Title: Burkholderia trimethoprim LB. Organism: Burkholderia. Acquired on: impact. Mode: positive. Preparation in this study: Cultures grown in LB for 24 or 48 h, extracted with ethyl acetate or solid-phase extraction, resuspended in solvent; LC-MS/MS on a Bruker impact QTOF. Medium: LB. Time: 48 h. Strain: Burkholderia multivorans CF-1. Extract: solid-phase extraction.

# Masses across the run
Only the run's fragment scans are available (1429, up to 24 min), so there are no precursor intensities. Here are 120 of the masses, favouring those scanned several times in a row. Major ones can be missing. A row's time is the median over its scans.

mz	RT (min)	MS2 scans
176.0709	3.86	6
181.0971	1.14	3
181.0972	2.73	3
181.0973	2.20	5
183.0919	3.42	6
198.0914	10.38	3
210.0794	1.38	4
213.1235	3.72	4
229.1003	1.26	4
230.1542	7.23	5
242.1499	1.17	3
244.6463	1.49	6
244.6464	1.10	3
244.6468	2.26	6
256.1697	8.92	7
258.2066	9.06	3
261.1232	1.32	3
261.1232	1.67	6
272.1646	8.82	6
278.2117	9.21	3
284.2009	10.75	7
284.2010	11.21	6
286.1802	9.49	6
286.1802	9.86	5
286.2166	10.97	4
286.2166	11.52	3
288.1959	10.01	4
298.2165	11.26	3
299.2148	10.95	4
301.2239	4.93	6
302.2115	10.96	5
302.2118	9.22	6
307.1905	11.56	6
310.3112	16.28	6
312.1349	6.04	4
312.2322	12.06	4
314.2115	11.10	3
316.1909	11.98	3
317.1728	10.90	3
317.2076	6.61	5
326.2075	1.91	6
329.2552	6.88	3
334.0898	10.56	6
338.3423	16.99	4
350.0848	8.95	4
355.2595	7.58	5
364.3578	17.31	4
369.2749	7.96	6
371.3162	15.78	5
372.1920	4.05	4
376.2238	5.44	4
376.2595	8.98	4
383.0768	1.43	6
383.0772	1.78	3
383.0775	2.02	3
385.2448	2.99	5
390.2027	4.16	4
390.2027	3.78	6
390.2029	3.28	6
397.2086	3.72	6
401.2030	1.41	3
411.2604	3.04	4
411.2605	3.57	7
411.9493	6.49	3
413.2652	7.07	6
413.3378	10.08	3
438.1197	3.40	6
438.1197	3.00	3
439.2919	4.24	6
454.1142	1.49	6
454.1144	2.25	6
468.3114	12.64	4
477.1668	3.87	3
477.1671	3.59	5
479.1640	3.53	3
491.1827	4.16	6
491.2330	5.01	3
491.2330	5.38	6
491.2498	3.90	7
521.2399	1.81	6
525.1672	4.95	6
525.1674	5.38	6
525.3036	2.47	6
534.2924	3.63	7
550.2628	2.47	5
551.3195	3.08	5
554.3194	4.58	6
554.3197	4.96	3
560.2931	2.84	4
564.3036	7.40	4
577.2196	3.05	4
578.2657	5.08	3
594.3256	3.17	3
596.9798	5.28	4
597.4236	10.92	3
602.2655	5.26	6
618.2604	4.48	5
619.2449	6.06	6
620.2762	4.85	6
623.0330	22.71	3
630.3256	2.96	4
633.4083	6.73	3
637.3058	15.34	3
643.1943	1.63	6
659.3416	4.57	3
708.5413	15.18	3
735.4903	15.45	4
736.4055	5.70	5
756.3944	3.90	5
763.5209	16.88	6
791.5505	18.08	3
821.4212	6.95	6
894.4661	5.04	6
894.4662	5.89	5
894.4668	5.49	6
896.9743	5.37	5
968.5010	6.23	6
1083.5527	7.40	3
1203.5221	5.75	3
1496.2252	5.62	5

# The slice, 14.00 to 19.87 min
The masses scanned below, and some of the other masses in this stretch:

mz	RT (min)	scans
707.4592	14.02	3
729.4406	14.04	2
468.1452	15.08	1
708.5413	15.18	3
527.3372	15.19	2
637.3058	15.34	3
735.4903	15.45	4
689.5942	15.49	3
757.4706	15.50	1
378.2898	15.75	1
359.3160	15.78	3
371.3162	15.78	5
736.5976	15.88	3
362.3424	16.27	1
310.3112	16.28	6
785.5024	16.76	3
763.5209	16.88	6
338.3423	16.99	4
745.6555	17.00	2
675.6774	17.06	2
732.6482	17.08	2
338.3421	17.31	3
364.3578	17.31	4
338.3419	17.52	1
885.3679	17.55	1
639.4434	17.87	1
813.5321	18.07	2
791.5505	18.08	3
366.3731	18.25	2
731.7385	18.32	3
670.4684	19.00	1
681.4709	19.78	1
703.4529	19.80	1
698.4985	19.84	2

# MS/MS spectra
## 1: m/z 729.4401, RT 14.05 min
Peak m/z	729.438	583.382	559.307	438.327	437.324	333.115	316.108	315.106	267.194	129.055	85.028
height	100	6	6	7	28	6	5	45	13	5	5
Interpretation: C36H66NaO13+; most likely C36H66O13 as [M+Na]+. No structure assigned. (p = 0.98). Class: Fatty Acyls.
Fragment ions: m/z 85.028 C4H5O2+; m/z 129.055 C6H9O3+; m/z 267.194 C14H28NaO3+; m/z 315.106 C12H20NaO8+; m/z 333.115 C12H22NaO9+; m/z 437.324 C24H46NaO5+; m/z 559.307 C26H48NaO11+; m/z 583.382 C30H56NaO9+; m/z 729.438 C36H66NaO13+ precursor
Candidates for C36H66O13 [M+Na]+, with the chance of each: CCCCCCCCCCCC(CC(=O)OC(CCCCCCC)CC(=O)O)OC1OC(C)C(O)C(O)C1OC1OC(C)C(O)C(O)C1O (in silico) 19%; something else 81%

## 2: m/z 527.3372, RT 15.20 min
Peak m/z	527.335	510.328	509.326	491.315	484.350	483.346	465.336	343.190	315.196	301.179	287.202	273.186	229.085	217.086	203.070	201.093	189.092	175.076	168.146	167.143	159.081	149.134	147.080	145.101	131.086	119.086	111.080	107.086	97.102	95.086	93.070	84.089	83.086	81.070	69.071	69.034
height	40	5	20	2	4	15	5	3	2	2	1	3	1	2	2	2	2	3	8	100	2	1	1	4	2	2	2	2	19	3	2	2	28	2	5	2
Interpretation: Composition C32H47O6+; not identified further. (p = 0.94).
Fragment ions: m/z 69.071 C5H9+; m/z 83.086 C6H11+; m/z 97.102 C7H13+; m/z 145.101 C11H13+; m/z 167.143 C11H19O+; m/z 465.336 C31H45O3+ (loss of CH2O3); m/z 483.346 C31H47O4+ (loss of CO2); m/z 509.326 C32H45O5+ (loss of H2O); m/z 527.335 C32H47O6+ precursor

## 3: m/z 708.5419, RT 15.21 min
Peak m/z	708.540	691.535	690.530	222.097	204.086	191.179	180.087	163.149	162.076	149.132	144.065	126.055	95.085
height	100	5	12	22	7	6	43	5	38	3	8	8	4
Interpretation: Neutral formula C41H73NO8 ([M+H]+); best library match Bacteriohopanetetrol carbapseudopentose ether, SMILES CC(CCC(O)C(O)C(O)COC1C(N)C(O)C(O)C1(O)CO)C1CCC2(C)C1CCC1(C)C2CCC2C3(C)CCCC(C)(C)C3CCC21C.
Fragment ions: m/z 95.085 C7H11+; m/z 126.055 C6H8NO2+; m/z 144.065 C6H10NO3+; m/z 149.132 C11H17+; m/z 162.076 C6H12NO4+ from *C1C(N)C(O)C(O)C1(O)CO; m/z 163.149 C12H19+; m/z 180.087 C6H14NO5+ from *OC1C(N)C(O)C(O)C1(O)CO; m/z 191.179 C14H23+; m/z 204.086 C8H14NO5+; m/z 222.097 C8H16NO6+ from *C(O)COC1C(N)C(O)C(O)C1(O)CO; m/z 690.530 C41H72NO7+ (loss of H2O); m/z 708.540 C41H74NO8+ precursor

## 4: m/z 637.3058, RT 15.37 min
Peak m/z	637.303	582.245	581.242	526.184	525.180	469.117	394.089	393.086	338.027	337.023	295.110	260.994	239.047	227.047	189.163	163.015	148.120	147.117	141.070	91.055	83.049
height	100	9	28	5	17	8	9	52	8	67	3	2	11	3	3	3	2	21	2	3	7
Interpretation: Ion formula probably C33H51O8P2+. (p = 0.58).
Fragment ions: m/z 83.049 C5H7O+; m/z 91.055 C7H7+; m/z 147.117 C11H15+; m/z 163.015 C5H8O4P+; m/z 189.163 C14H21+; m/z 239.047 C11H12O4P+; m/z 295.110 C15H20O4P+; m/z 337.023 C11H15O8P2+; m/z 393.086 C15H23O8P2+; m/z 469.117 C21H27O8P2+; m/z 525.180 C25H35O8P2+; m/z 581.242 C29H43O8P2+ (loss of C4H8); m/z 637.303 C33H51O8P2+ precursor
Candidates for C33H50O8P2 [M+H]+, with the chance of each: CC(C)(C)c1ccc(OP2(=O)OCC3(CO2)COP(=O)(Oc2ccc(C(C)(C)C)cc2C(C)(C)C)OC3)c(C(C)(C)C)c1 47%; something else 53%

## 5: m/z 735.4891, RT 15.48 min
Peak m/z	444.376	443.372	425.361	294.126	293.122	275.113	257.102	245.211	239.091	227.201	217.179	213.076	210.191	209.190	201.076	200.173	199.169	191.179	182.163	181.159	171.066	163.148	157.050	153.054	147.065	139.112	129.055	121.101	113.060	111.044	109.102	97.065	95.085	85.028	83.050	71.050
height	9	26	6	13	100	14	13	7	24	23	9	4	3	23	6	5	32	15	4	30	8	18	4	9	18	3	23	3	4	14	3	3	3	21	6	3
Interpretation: C38H71O13+; most likely C38H70O13 as [M+H]+. No structure assigned. (p = 1.00). Class: Fatty Acyls.
Fragment ions: m/z 83.050 C5H7O+; m/z 85.028 C4H5O2+; m/z 111.044 C6H7O2+; m/z 129.055 C6H9O3+; m/z 147.065 C6H11O4+; m/z 153.054 C8H9O3+; m/z 163.148 C12H19+; m/z 171.066 C8H11O4+; m/z 181.159 C12H21O+; m/z 191.179 C14H23+; m/z 199.169 C12H23O2+; m/z 201.076 C9H13O5+; m/z 209.190 C14H25O+; m/z 217.179 C12H25O3+; m/z 227.201 C14H27O2+; m/z 239.091 C12H15O5+; m/z 245.211 C14H29O3+; m/z 257.102 C12H17O6+; m/z 275.113 C12H19O7+; m/z 293.122 C12H21O8+; m/z 443.372 C26H51O5+
Candidates for C38H70O13 [M+H]+, with the chance of each: CCCCCCCCCCCC(CC(=O)OC(CCCCCCCCC)CC(=O)O)OC1OC(C)C(O)C(O)C1OC1OC(C)C(O)C(O)C1O (in silico) 12%; CCCCCCCCCCCC(CC(=O)O)OC(=O)CC(CCCCCCCCC)OC1OC(C)C(O)C(O)C1OC1OC(C)C(O)C(O)C1O (in silico) 6%; something else 82%

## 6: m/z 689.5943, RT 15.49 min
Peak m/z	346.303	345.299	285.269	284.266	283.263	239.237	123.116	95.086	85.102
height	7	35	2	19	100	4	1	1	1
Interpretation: Composition C40H81O8+; not identified further. (p = 0.94).
Fragment ions: m/z 239.237 C16H31O+; m/z 283.263 C18H35O2+; m/z 345.299 C20H41O4+

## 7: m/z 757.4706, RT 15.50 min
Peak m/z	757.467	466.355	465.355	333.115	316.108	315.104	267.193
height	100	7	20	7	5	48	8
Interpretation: Elutes with scan 5, and together they fit one molecule, C38H70O13, as [M+H]+ there and [M+Na]+ here. The ion is then C38H70NaO13+.
Fragment ions: m/z 267.193 C14H28NaO3+; m/z 315.104 C12H20NaO8+; m/z 333.115 C12H22NaO9+; m/z 465.355 C26H50NaO5+; m/z 757.467 C38H70NaO13+ precursor
Candidates for C38H70O13 [M+Na]+, with the chance of each: CCCCCCCCCCCC(CC(=O)OC(CCCCCCCCC)CC(=O)O)OC1OC(C)C(O)C(O)C1OC1OC(C)C(O)C(O)C1O (in silico) 21%; something else 79%

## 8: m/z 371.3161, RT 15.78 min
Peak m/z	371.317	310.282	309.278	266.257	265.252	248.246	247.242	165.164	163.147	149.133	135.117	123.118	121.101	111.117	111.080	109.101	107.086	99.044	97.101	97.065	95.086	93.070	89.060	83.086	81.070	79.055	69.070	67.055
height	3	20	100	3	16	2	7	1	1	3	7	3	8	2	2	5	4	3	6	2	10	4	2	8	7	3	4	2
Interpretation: Tentatively 2-(2-hydroxyethoxy)ethyl (Z)-octadec-9-enoate, CCCCCCCCC=CCCCCCCCC(=O)OCCOCCO or a related isomer (C22H42O4, [M+H]+). (p = 0.57).
Fragment ions: m/z 81.070 C6H9+; m/z 83.086 C6H11+; m/z 93.070 C7H9+; m/z 95.086 C7H11+; m/z 97.101 C7H13+; m/z 107.086 C8H11+; m/z 109.101 C8H13+; m/z 121.101 C9H13+; m/z 135.117 C10H15+; m/z 265.252 C18H33O+; m/z 309.278 C20H37O2+ (loss of C2H6O2); m/z 371.317 C22H43O4+ precursor

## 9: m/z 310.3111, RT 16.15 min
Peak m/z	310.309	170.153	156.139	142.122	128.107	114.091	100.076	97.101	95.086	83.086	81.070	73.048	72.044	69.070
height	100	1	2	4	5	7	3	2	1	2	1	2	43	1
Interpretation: Probably FA 18:1 amide of dimethylamine, C20H39NO, as [M+H]+. (p = 0.77).
Fragment ions: m/z 72.044 C3H6NO+; m/z 83.086 C6H11+; m/z 97.101 C7H13+; m/z 100.076 C5H10NO+; m/z 114.091 C6H12NO+; m/z 128.107 C7H14NO+; m/z 142.122 C8H16NO+; m/z 156.139 C9H18NO+; m/z 310.309 C20H40NO+ precursor

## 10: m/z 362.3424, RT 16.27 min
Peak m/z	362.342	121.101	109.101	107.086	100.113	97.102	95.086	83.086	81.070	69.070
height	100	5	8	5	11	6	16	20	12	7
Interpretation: C24H44NO+; most likely C24H43NO as [M+H]+. No structure assigned. (p = 0.99).
Fragment ions: m/z 69.070 C5H9+; m/z 81.070 C6H9+; m/z 83.086 C6H11+; m/z 95.086 C7H11+; m/z 97.102 C7H13+; m/z 100.113 C6H14N+; m/z 107.086 C8H11+; m/z 109.101 C8H13+; m/z 121.101 C9H13+; m/z 362.342 C24H44NO+ precursor

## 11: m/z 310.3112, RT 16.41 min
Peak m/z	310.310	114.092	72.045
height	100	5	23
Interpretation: C20H40NO+; most likely C20H39NO as [M+H]+. No structure assigned. (p = 0.82).
Fragment ions: m/z 72.045 C3H6NO+; m/z 114.092 C6H12NO+; m/z 310.310 C20H40NO+ precursor

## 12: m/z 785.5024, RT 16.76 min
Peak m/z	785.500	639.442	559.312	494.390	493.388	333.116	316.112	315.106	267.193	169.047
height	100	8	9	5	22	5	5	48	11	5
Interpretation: [M+Na]+ of C40H74O13; probably CCCCCCCCCCCC(CC(=O)O)OC(=O)CC(CCCCCCCCCCC)OC1OC(C)C(O)C(O)C1OC1OC(C)C(O)C(O)C1O or a near isomer. (p = 0.72).
Fragment ions: m/z 169.047 C6H10NaO4+; m/z 267.193 C14H28NaO3+; m/z 315.106 C12H20NaO8+; m/z 333.116 C12H22NaO9+; m/z 559.312 C28H47O11+; m/z 785.500 C40H74NaO13+ precursor

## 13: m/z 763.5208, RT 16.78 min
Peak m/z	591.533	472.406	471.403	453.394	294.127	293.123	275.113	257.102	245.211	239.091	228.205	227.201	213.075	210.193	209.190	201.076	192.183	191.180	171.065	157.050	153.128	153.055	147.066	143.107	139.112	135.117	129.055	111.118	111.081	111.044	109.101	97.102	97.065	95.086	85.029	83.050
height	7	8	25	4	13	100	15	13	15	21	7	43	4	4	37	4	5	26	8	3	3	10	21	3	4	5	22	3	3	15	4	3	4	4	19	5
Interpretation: Tentatively CCCCCCCCCCCC(CC(=O)O)OC(=O)CC(CCCCCCCCCCC)OC1OC(C)C(O)C(O)C1OC1OC(C)C(O)C(O)C1O or a related isomer (C40H74O13, [M+H]+). (p = 0.55).
Fragment ions: m/z 83.050 C5H7O+; m/z 85.029 C4H5O2+; m/z 95.086 C7H11+; m/z 109.101 C8H13+; m/z 111.044 C6H7O2+; m/z 129.055 C6H9O3+; m/z 135.117 C10H15+; m/z 147.066 C6H11O4+; m/z 153.055 C8H9O3+; m/z 171.065 C8H11O4+; m/z 191.180 C14H23+; m/z 201.076 C9H13O5+; m/z 209.190 C14H25O+; m/z 227.201 C14H27O2+; m/z 239.091 C12H15O5+; m/z 245.211 C14H29O3+; m/z 257.102 C12H17O6+; m/z 275.113 C12H19O7+; m/z 293.123 C12H21O8+; m/z 453.394 C28H53O4+; m/z 471.403 C28H55O5+

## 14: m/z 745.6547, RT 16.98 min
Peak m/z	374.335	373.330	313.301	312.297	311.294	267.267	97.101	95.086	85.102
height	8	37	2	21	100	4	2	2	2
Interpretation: Ion formula probably C44H89O8+. This ion alone may not settle the call. (p = 0.69).
Fragment ions: m/z 311.294 C20H39O2+; m/z 373.330 C22H45O4+

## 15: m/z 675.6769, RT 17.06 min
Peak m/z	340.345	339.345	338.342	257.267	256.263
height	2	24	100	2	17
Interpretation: Composition C44H87N2O2+; not identified further. (p = 0.96).
Fragment ions: m/z 256.263 C16H34NO+; m/z 338.342 C22H44NO+

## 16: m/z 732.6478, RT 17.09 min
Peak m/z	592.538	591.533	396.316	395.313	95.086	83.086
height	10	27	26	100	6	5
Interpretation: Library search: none. No formula scored well. Low-mass fragments fit 95.086 C7H11+, 83.086 C6H11+.

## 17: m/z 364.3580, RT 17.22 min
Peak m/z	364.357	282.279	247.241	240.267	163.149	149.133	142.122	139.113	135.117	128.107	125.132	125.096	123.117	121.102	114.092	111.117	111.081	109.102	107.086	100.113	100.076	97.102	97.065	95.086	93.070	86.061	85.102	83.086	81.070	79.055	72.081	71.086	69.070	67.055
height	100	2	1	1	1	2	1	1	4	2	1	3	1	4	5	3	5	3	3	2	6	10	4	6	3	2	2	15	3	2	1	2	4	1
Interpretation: C24H46NO+; most likely C24H45NO as [M+H]+. No structure assigned. (p = 0.85).
Fragment ions: m/z 67.055 C5H7+; m/z 69.070 C5H9+; m/z 71.086 C5H11+; m/z 72.081 C4H10N+; m/z 79.055 C6H7+; m/z 81.070 C6H9+; m/z 83.086 C6H11+; m/z 85.102 C6H13+; m/z 86.061 C4H8NO+; m/z 93.070 C7H9+; m/z 95.086 C7H11+; m/z 97.065 C6H9O+; m/z 97.102 C7H13+; m/z 100.076 C5H10NO+; m/z 100.113 C6H14N+; m/z 107.086 C8H11+; m/z 109.102 C8H13+; m/z 111.081 C7H11O+; m/z 111.117 C8H15+; m/z 114.092 C6H12NO+; m/z 121.102 C9H13+; m/z 123.117 C9H15+; m/z 125.096 C8H13O+; m/z 125.132 C9H17+; m/z 128.107 C7H14NO+; m/z 135.117 C10H15+; m/z 142.122 C8H16NO+; m/z 149.133 C11H17+; m/z 247.241 C18H31+; m/z 282.279 C18H36NO+ (loss of C6H10); m/z 364.357 C24H46NO+ precursor

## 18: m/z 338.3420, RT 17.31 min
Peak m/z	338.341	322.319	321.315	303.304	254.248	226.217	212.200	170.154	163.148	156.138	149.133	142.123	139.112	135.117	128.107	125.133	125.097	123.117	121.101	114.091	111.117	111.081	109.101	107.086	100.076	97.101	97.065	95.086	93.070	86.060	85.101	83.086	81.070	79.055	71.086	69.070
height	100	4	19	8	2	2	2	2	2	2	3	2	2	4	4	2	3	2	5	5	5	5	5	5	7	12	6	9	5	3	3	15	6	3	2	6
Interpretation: C22H44NO+; most likely C22H43NO as [M+H]+. No structure assigned. (p = 0.96).
Fragment ions: m/z 69.070 C5H9+; m/z 71.086 C5H11+; m/z 79.055 C6H7+; m/z 81.070 C6H9+; m/z 83.086 C6H11+; m/z 85.101 C6H13+; m/z 86.060 C4H8NO+; m/z 93.070 C7H9+; m/z 95.086 C7H11+; m/z 97.065 C6H9O+; m/z 97.101 C7H13+; m/z 100.076 C5H10NO+; m/z 107.086 C8H11+; m/z 109.101 C8H13+; m/z 111.081 C7H11O+; m/z 111.117 C8H15+; m/z 114.091 C6H12NO+; m/z 121.101 C9H13+; m/z 123.117 C9H15+; m/z 125.097 C8H13O+; m/z 125.133 C9H17+; m/z 128.107 C7H14NO+; m/z 135.117 C10H15+; m/z 139.112 C9H15O+; m/z 142.123 C8H16NO+; m/z 149.133 C11H17+; m/z 156.138 C9H18NO+; m/z 163.148 C12H19+; m/z 170.154 C10H20NO+; m/z 212.200 C13H26NO+; m/z 226.217 C14H28NO+; m/z 254.248 C16H32NO+ (loss of C6H12); m/z 303.304 C22H39+ (loss of H2O + NH3); m/z 321.315 C22H41O+ (loss of NH3); m/z 338.341 C22H44NO+ precursor

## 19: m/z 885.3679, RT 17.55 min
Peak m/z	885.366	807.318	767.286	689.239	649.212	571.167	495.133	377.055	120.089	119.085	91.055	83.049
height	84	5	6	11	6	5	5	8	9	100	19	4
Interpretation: Tentatively CC(C)(c1ccccc1)c1ccc(OP2(=O)OCC3(CO2)COP(=O)(Oc2ccc(C(C)(C)c4ccccc4)cc2C(C)(C)c2ccccc2)OC3)c(C(C)(C)c2ccccc2)c1 (C53H58O8P2, [M+H]+). This scan alone may not settle the call. (p = 0.52).
Fragment ions: m/z 83.049 C5H7O+; m/z 91.055 C7H7+; m/z 119.085 C9H11+; m/z 377.055 C14H19O8P2+; m/z 495.133 C23H29O8P2+; m/z 571.167 C36H28O5P+; m/z 767.286 C51H45O3P2+; m/z 807.318 C47H53O8P2+ (loss of C6H6); m/z 885.366 C53H59O8P2+ precursor
Candidates for C53H58O8P2 [M+H]+, with the chance of each: CC(C)(c1ccccc1)c1ccc(OP2(=O)OCC3(CO2)COP(=O)(Oc2ccc(C(C)(C)c4ccccc4)cc2C(C)(C)c2ccccc2)OC3)c(C(C)(C)c2ccccc2)c1 52%; something else 48%

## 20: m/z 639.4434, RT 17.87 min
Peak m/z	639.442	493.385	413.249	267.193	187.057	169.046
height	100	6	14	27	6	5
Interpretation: Tentatively CCCCCCCCCCCC(CC(=O)O)OC(=O)CC(CCCCCCCCCCC)OC1OC(C)C(O)C(O)C1O or a related isomer (C34H64O9, [M+Na]+). (p = 0.60).
Fragment ions: m/z 169.046 C6H10NaO4+; m/z 187.057 C6H12NaO5+; m/z 267.193 C14H28NaO3+; m/z 413.249 C20H38NaO7+; m/z 493.385 C28H54NaO5+; m/z 639.442 C34H64NaO9+ precursor

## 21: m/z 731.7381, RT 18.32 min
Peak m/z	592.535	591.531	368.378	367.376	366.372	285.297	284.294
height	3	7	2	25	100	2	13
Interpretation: Ion formula probably C48H95N2O2+. (p = 0.78).
Fragment ions: m/z 284.294 C18H38NO+; m/z 366.372 C24H48NO+

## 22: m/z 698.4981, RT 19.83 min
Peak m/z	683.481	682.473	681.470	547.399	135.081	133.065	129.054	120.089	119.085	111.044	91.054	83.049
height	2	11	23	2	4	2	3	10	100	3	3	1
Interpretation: C42H68NO7+; most likely C42H64O7 as [M+NH4]+. No structure assigned. (p = 0.72).
Fragment ions: m/z 119.085 C9H11+; m/z 681.470 C42H65O7+ (loss of NH3)
Candidates for C42H64O7 [M+NH4]+, with the chance of each: CCCCCCCCCCCCCCCCCC(=O)OCC(O)C1OC(c2ccc(C)c(C)c2)OC2COC(c3ccc(C)c(C)c3)OC21 33%; something else 67%

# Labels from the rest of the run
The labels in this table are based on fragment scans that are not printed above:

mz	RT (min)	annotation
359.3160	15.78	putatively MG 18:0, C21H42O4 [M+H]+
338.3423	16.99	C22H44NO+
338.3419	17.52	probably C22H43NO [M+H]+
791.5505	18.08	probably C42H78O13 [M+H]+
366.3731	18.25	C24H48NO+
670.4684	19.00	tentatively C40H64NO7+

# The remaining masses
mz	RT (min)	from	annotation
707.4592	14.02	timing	probably [M+H]+ of the molecule that gives 729.4406 (C36H66O13)
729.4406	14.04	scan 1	probably C36H66O13 [M+Na]+
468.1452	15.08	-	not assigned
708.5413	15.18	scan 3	putatively Bacteriohopanetetrol carbapseudopentose ether, C41H73NO8 [M+H]+
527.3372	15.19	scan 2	C32H47O6+
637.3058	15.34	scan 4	tentatively C33H51O8P2+
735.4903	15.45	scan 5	probably C38H70O13 [M+H]+
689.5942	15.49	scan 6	C40H81O8+
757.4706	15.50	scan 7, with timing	probably [M+Na]+ of the molecule that gives 735.4903 (C38H70O13)
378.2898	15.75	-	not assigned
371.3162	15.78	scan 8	tentatively 2-(2-hydroxyethoxy)ethyl (Z)-octadec-9-enoate or an isomer, C22H42O4 [M+H]+, usually a lab contaminant
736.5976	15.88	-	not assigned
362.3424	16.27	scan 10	probably C24H43NO [M+H]+
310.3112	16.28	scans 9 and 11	likely FA 18:1 amide of dimethylamine, C20H39NO [M+H]+, usually a lab contaminant
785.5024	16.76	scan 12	likely CCCCCCCCCCCC(CC(=O)O)OC(=O)CC(CCCCCCCCCCC)OC1OC(C)C(O)C(O)C1OC1OC(C)C(O)C(O)C1O or an isomer, C40H74O13 [M+Na]+
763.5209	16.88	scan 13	tentatively CCCCCCCCCCCC(CC(=O)O)OC(=O)CC(CCCCCCCCCCC)OC1OC(C)C(O)C(O)C1OC1OC(C)C(O)C(O)C1O or an isomer, C40H74O13 [M+H]+
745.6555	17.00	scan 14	tentatively C44H89O8+
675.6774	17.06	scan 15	C44H87N2O2+
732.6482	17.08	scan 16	not assigned
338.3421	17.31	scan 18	probably C22H43NO [M+H]+
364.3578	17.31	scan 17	probably C24H45NO [M+H]+
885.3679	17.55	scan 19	tentatively CC(C)(c1ccccc1)c1ccc(OP2(=O)OCC3(CO2)COP(=O)(Oc2ccc(C(C)(C)c4ccccc4)cc2C(C)(C)c2ccccc2)OC3)c(C(C)(C)c2ccccc2)c1, C53H58O8P2 [M+H]+, usually a lab contaminant
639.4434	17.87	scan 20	tentatively CCCCCCCCCCCC(CC(=O)O)OC(=O)CC(CCCCCCCCCCC)OC1OC(C)C(O)C(O)C1O or an isomer, C34H64O9 [M+Na]+
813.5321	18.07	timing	probably [M+Na]+ of the molecule that gives 791.5505 (C42H78O13)
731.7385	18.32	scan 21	tentatively C48H95N2O2+
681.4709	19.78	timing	probably [M+H]+ of the molecule that gives 698.4985 (C42H64O7)
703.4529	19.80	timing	probably [M+Na]+ of the molecule that gives 698.4985 (C42H64O7)
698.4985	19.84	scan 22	probably C42H64O7 [M+NH4]+

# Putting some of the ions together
- At 14.04 min, 2 masses probably come from one molecule, C36H66O13: 729.4406 [M+Na]+ and 707.4592 [M+H]+.
- At 15.45 min, 2 masses probably come from one molecule, C38H70O13: 735.4903 [M+H]+ and 757.4706 [M+Na]+.
- At 18.08 min, 2 masses probably come from one molecule, C42H78O13: 791.5505 [M+H]+ and 813.5321 [M+Na]+.
- At 19.84 min, 3 masses probably come from one molecule, C42H64O7: 698.4985 [M+NH4]+, 681.4709 [M+H]+ and 703.4529 [M+Na]+.